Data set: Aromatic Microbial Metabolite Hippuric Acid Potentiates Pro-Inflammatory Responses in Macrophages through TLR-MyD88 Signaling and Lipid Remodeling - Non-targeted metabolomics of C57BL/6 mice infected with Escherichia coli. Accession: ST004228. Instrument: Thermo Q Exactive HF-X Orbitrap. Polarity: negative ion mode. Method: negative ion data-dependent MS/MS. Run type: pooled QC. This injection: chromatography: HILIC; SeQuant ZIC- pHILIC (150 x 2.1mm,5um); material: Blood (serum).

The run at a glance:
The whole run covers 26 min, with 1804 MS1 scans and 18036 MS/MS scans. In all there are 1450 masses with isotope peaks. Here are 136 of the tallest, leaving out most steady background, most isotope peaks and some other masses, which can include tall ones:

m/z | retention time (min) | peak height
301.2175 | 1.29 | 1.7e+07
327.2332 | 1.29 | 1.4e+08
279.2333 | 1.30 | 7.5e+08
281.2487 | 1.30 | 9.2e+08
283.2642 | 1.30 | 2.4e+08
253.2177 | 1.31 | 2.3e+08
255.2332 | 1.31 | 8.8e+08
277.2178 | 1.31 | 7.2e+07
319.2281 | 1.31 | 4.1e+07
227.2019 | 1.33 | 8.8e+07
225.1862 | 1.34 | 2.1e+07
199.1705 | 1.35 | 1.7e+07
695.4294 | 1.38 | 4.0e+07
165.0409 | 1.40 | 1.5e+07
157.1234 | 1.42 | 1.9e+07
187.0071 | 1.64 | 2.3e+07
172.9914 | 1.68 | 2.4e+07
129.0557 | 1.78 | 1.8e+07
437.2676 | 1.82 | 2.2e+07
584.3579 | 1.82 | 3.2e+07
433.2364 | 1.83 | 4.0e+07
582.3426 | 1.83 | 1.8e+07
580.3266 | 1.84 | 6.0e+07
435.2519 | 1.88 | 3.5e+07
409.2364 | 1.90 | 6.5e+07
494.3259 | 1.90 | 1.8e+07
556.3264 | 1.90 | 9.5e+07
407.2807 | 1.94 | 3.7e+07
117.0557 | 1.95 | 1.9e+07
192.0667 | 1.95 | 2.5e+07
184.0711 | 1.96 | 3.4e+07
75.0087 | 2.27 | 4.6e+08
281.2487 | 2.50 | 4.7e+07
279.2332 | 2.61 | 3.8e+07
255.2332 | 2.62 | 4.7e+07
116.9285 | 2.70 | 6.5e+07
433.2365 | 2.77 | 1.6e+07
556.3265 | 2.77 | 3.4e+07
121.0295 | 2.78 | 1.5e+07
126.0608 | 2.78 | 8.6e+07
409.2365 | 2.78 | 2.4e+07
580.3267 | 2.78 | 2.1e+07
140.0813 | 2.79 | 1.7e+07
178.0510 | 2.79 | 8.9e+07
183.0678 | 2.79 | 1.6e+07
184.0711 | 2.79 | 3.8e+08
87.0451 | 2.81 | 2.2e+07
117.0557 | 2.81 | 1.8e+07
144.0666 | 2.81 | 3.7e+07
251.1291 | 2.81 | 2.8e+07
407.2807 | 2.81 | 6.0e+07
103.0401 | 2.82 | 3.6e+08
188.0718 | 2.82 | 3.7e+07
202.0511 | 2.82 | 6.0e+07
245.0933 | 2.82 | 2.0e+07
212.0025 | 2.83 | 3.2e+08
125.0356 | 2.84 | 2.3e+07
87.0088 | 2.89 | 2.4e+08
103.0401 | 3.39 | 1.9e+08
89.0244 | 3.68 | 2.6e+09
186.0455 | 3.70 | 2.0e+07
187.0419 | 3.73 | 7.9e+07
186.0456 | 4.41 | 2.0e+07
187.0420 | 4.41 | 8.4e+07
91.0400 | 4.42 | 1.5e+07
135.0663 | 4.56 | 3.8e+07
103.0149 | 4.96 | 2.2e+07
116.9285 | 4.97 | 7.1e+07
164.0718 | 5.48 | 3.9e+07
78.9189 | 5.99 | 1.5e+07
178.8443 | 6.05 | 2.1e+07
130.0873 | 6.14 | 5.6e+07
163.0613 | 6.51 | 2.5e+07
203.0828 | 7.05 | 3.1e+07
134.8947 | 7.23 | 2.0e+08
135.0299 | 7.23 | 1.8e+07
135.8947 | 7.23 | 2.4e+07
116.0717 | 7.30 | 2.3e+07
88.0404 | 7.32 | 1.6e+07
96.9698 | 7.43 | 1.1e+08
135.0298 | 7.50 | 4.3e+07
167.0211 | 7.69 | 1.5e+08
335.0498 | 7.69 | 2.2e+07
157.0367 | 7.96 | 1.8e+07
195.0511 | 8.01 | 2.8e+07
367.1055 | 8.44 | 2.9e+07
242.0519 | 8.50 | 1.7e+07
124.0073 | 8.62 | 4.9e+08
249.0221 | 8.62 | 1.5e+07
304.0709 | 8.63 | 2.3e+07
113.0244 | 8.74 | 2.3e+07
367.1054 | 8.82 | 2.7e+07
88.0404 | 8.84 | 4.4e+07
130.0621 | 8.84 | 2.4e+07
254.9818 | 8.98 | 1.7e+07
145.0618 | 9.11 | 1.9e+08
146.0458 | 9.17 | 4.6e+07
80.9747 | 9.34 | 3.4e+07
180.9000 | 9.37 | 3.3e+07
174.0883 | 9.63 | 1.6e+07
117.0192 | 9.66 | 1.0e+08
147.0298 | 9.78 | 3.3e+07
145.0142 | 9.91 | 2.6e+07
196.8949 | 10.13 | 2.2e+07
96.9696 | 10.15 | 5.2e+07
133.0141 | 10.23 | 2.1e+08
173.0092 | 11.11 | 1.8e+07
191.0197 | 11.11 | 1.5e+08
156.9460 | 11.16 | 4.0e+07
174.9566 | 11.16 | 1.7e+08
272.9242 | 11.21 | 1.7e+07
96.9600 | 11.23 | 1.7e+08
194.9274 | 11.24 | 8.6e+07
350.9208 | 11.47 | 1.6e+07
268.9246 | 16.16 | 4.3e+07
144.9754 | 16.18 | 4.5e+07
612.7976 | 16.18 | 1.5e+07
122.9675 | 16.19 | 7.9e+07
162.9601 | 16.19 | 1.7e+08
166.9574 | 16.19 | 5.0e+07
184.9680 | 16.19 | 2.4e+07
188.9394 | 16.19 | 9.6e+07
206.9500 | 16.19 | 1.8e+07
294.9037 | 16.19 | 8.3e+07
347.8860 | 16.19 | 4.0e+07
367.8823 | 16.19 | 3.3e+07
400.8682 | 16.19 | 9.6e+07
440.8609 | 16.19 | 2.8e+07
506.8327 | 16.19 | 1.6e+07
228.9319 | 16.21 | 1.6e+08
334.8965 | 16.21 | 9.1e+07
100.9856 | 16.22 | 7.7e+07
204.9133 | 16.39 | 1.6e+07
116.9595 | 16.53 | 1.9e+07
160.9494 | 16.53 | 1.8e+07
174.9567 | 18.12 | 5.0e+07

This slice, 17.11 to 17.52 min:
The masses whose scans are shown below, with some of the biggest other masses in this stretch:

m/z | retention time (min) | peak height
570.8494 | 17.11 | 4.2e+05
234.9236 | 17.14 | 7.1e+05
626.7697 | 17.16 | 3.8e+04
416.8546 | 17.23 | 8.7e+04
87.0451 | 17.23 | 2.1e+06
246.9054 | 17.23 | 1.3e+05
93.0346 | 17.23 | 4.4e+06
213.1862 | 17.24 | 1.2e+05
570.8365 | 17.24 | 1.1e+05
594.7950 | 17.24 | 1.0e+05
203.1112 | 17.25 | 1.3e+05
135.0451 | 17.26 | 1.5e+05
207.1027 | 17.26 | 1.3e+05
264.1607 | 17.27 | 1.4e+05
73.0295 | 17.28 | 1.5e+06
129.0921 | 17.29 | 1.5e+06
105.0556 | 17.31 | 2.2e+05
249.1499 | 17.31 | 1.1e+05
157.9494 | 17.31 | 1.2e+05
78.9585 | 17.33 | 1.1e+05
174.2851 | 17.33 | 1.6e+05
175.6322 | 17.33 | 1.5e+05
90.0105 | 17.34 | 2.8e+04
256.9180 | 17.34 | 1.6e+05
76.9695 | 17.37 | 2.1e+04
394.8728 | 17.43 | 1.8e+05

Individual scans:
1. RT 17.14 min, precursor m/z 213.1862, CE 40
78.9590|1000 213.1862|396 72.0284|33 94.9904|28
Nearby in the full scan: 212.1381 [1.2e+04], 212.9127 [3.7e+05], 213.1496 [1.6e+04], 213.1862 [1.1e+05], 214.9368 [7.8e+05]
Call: Ion formula probably C13H25O2-. Some main peaks are unassigned, so the spectrum may be mixed. The spectrum may be mixed.

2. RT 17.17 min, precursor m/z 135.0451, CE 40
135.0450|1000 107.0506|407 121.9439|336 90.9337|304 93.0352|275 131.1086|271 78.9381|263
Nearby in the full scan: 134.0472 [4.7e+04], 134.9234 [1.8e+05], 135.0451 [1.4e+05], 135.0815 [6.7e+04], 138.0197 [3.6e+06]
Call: Tentatively Phenylacetic acid, O=C(O)Cc1ccccc1 (C8H8O2, [M-H]-). The spectrum may be mixed.

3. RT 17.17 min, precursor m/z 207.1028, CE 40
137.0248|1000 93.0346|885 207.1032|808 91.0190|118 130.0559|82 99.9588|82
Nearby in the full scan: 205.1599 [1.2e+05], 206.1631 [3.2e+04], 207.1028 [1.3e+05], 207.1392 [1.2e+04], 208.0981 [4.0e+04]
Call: C12H15O3-; most likely C12H16O3 as [M-H]-. No structure assigned. (p = 0.98). Class: Benzene and substituted derivatives.
Assigned peaks:
  93.0346 C6H5O-
  137.0248 C7H5O3- (C5H10 lost)
  207.1032 precursor
Ranked candidates for C12H16O3 [M-H]-:
  41% Isoamyl salicylate, CC(C)CCOC(=O)c1ccccc1O
  29% Amyl salicylate, CCCCCOC(=O)c1ccccc1O
  4% pentyl 4-hydroxybenzoate, CCCCCOC(=O)c1ccc(O)cc1
  26% something else

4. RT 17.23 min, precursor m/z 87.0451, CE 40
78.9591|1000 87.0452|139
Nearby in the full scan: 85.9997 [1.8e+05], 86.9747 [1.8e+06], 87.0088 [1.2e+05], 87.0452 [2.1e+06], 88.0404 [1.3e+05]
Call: Ion formula probably C4H7O2-. Some main peaks are unassigned, so the spectrum may be mixed.

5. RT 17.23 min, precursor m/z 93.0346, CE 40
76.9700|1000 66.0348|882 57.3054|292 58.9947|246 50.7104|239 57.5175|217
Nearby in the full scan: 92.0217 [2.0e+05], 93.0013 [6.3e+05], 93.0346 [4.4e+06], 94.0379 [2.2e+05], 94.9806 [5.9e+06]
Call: Ion formula probably C6H5O-. Some main peaks are unassigned, so the spectrum may be mixed.

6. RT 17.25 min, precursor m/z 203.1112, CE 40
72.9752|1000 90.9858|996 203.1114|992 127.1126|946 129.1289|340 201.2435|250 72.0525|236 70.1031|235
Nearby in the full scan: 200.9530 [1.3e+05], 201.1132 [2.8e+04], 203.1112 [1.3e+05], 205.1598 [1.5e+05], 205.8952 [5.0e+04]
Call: C10H19O2S-; most likely C10H20O2S as [M-H]-. No structure assigned. (p = 0.97). Class: Carboxylic acids and derivatives.
Assigned peaks:
  72.9752 C2HOS-
  90.9858 C2H3O2S-
  127.1126 C8H15O- (C2H4OS lost)
  129.1289 C8H17O- (C2H2OS lost)
  203.1114 precursor

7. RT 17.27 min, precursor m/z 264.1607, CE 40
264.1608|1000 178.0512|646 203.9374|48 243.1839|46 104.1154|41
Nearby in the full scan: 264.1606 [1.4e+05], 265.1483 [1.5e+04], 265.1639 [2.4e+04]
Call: C15H22NO3-; most likely C15H23NO3 as [M-H]-. No structure assigned. (p = 0.83).
Assigned peaks:
  178.0512 C9H8NO3- (C6H14 lost)
  264.1608 precursor

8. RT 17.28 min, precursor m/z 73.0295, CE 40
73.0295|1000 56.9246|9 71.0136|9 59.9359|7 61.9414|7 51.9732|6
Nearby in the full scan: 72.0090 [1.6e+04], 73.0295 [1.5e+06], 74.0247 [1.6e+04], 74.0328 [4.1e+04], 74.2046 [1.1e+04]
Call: C3H5O2-; most likely C3H6O2 as [M-H]-. No structure assigned.

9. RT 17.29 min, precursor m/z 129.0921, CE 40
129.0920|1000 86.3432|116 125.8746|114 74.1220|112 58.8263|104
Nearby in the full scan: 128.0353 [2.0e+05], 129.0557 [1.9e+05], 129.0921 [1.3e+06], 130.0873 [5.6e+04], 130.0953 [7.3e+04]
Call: Ion formula probably C7H13O2-. A better scan would help confirm this.

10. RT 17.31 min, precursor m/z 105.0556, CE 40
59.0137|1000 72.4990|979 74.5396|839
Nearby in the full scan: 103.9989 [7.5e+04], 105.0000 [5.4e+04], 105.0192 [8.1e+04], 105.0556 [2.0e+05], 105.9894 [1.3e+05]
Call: Ion formula probably C4H9O3-. Another ion of the same compound would help confirm this. Some main peaks are unassigned, so the spectrum may be mixed.

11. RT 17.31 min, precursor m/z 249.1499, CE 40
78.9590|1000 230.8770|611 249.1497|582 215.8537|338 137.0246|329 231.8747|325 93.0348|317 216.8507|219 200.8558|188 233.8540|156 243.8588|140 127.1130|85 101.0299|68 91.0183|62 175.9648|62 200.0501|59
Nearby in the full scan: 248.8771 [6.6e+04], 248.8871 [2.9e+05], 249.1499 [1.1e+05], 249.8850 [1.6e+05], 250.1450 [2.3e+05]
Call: C15H21O3-; most likely C15H22O3 as [M-H]-. No structure assigned. Some main peaks are unassigned, so the spectrum may be mixed. The spectrum may be mixed.

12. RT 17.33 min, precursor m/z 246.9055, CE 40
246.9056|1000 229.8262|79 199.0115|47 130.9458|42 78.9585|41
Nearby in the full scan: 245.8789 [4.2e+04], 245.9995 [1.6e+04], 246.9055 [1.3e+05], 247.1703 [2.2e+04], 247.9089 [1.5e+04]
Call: Reads as inorganic or metal-containing ion. (p = 0.65)

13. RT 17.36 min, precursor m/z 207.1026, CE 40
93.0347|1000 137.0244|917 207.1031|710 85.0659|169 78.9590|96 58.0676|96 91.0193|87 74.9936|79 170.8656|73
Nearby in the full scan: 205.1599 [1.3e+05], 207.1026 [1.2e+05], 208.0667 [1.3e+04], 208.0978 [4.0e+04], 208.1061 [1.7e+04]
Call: C12H15O3-; most likely C12H16O3 as [M-H]-. No structure assigned. (p = 0.99). Class: Benzene and substituted derivatives.
Assigned peaks:
  85.0659 C5H9O-
  93.0347 C6H5O-
  137.0244 C7H5O3- (C5H10 lost)
  207.1031 precursor
Ranked candidates for C12H16O3 [M-H]-:
  46% Isoamyl salicylate, CC(C)CCOC(=O)c1ccccc1O
  21% Amyl salicylate, CCCCCOC(=O)c1ccccc1O
  4% 2-methylbutyl 2-hydroxybenzoate, CCC(C)COC(=O)c1ccccc1O
  29% something else

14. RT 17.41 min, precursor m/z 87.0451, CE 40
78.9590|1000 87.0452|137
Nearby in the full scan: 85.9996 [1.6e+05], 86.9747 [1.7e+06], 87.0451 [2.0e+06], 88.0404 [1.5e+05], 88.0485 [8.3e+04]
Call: Ion formula probably C4H7O2-. Some main peaks are unassigned, so the spectrum may be mixed.

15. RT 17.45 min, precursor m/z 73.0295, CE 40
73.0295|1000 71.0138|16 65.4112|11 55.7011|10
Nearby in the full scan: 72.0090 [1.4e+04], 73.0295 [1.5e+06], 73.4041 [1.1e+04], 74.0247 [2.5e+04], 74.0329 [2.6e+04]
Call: Composition C3H5O2-; not identified further. Possibly formed in the source.

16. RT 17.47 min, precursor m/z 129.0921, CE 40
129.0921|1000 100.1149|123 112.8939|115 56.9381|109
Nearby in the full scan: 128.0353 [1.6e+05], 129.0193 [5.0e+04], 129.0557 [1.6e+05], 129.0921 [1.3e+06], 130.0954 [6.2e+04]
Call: Ion formula probably C7H13O2-.

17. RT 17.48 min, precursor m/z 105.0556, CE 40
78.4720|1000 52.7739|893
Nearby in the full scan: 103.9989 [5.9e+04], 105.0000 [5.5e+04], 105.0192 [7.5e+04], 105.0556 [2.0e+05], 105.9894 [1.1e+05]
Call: Ion formula probably C4H9O3-. Another ion of the same compound would help confirm this. Some main peaks are unassigned, so the spectrum may be mixed.

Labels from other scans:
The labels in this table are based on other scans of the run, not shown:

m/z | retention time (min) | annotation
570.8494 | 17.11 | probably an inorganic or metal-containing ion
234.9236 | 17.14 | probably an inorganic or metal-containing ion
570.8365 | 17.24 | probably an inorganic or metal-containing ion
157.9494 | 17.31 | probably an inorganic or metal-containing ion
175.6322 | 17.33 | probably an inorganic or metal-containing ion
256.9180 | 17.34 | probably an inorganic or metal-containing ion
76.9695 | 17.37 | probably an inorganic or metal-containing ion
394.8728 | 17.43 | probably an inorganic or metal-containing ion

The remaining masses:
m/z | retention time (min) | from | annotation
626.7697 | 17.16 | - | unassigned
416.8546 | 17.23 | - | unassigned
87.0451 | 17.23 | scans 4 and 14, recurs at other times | tentatively C4H7O2- (the spectrum may be mixed) (perhaps background, or a peak's tail)
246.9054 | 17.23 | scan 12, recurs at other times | probably an inorganic or metal-containing ion (perhaps background, or a peak's tail)
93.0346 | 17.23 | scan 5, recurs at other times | tentatively C6H5O- (the spectrum may be mixed) (perhaps background, or a peak's tail)
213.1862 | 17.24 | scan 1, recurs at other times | tentatively C13H25O2- (the spectrum may be mixed) (perhaps background, or a peak's tail)
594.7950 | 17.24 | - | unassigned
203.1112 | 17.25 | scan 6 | probably C10H20O2S [M-H]-
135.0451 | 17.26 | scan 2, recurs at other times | tentatively Phenylacetic acid, C8H8O2 [M-H]- (the spectrum may be mixed) (perhaps background, or a peak's tail)
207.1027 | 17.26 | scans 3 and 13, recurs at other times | probably C12H16O3 [M-H]- (perhaps background, or a peak's tail)
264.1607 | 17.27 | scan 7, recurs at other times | probably C15H23NO3 [M-H]- (perhaps background, or a peak's tail)
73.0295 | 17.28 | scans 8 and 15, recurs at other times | probably C3H6O2 [M-H]- (perhaps background, or a peak's tail)
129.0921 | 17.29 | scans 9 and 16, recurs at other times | tentatively C7H13O2- (perhaps background, or a peak's tail)
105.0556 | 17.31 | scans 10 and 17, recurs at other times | tentatively C4H9O3- (the spectrum may be mixed) (perhaps background, or a peak's tail)
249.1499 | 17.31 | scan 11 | probably C15H22O3 [M-H]- (the spectrum may be mixed)
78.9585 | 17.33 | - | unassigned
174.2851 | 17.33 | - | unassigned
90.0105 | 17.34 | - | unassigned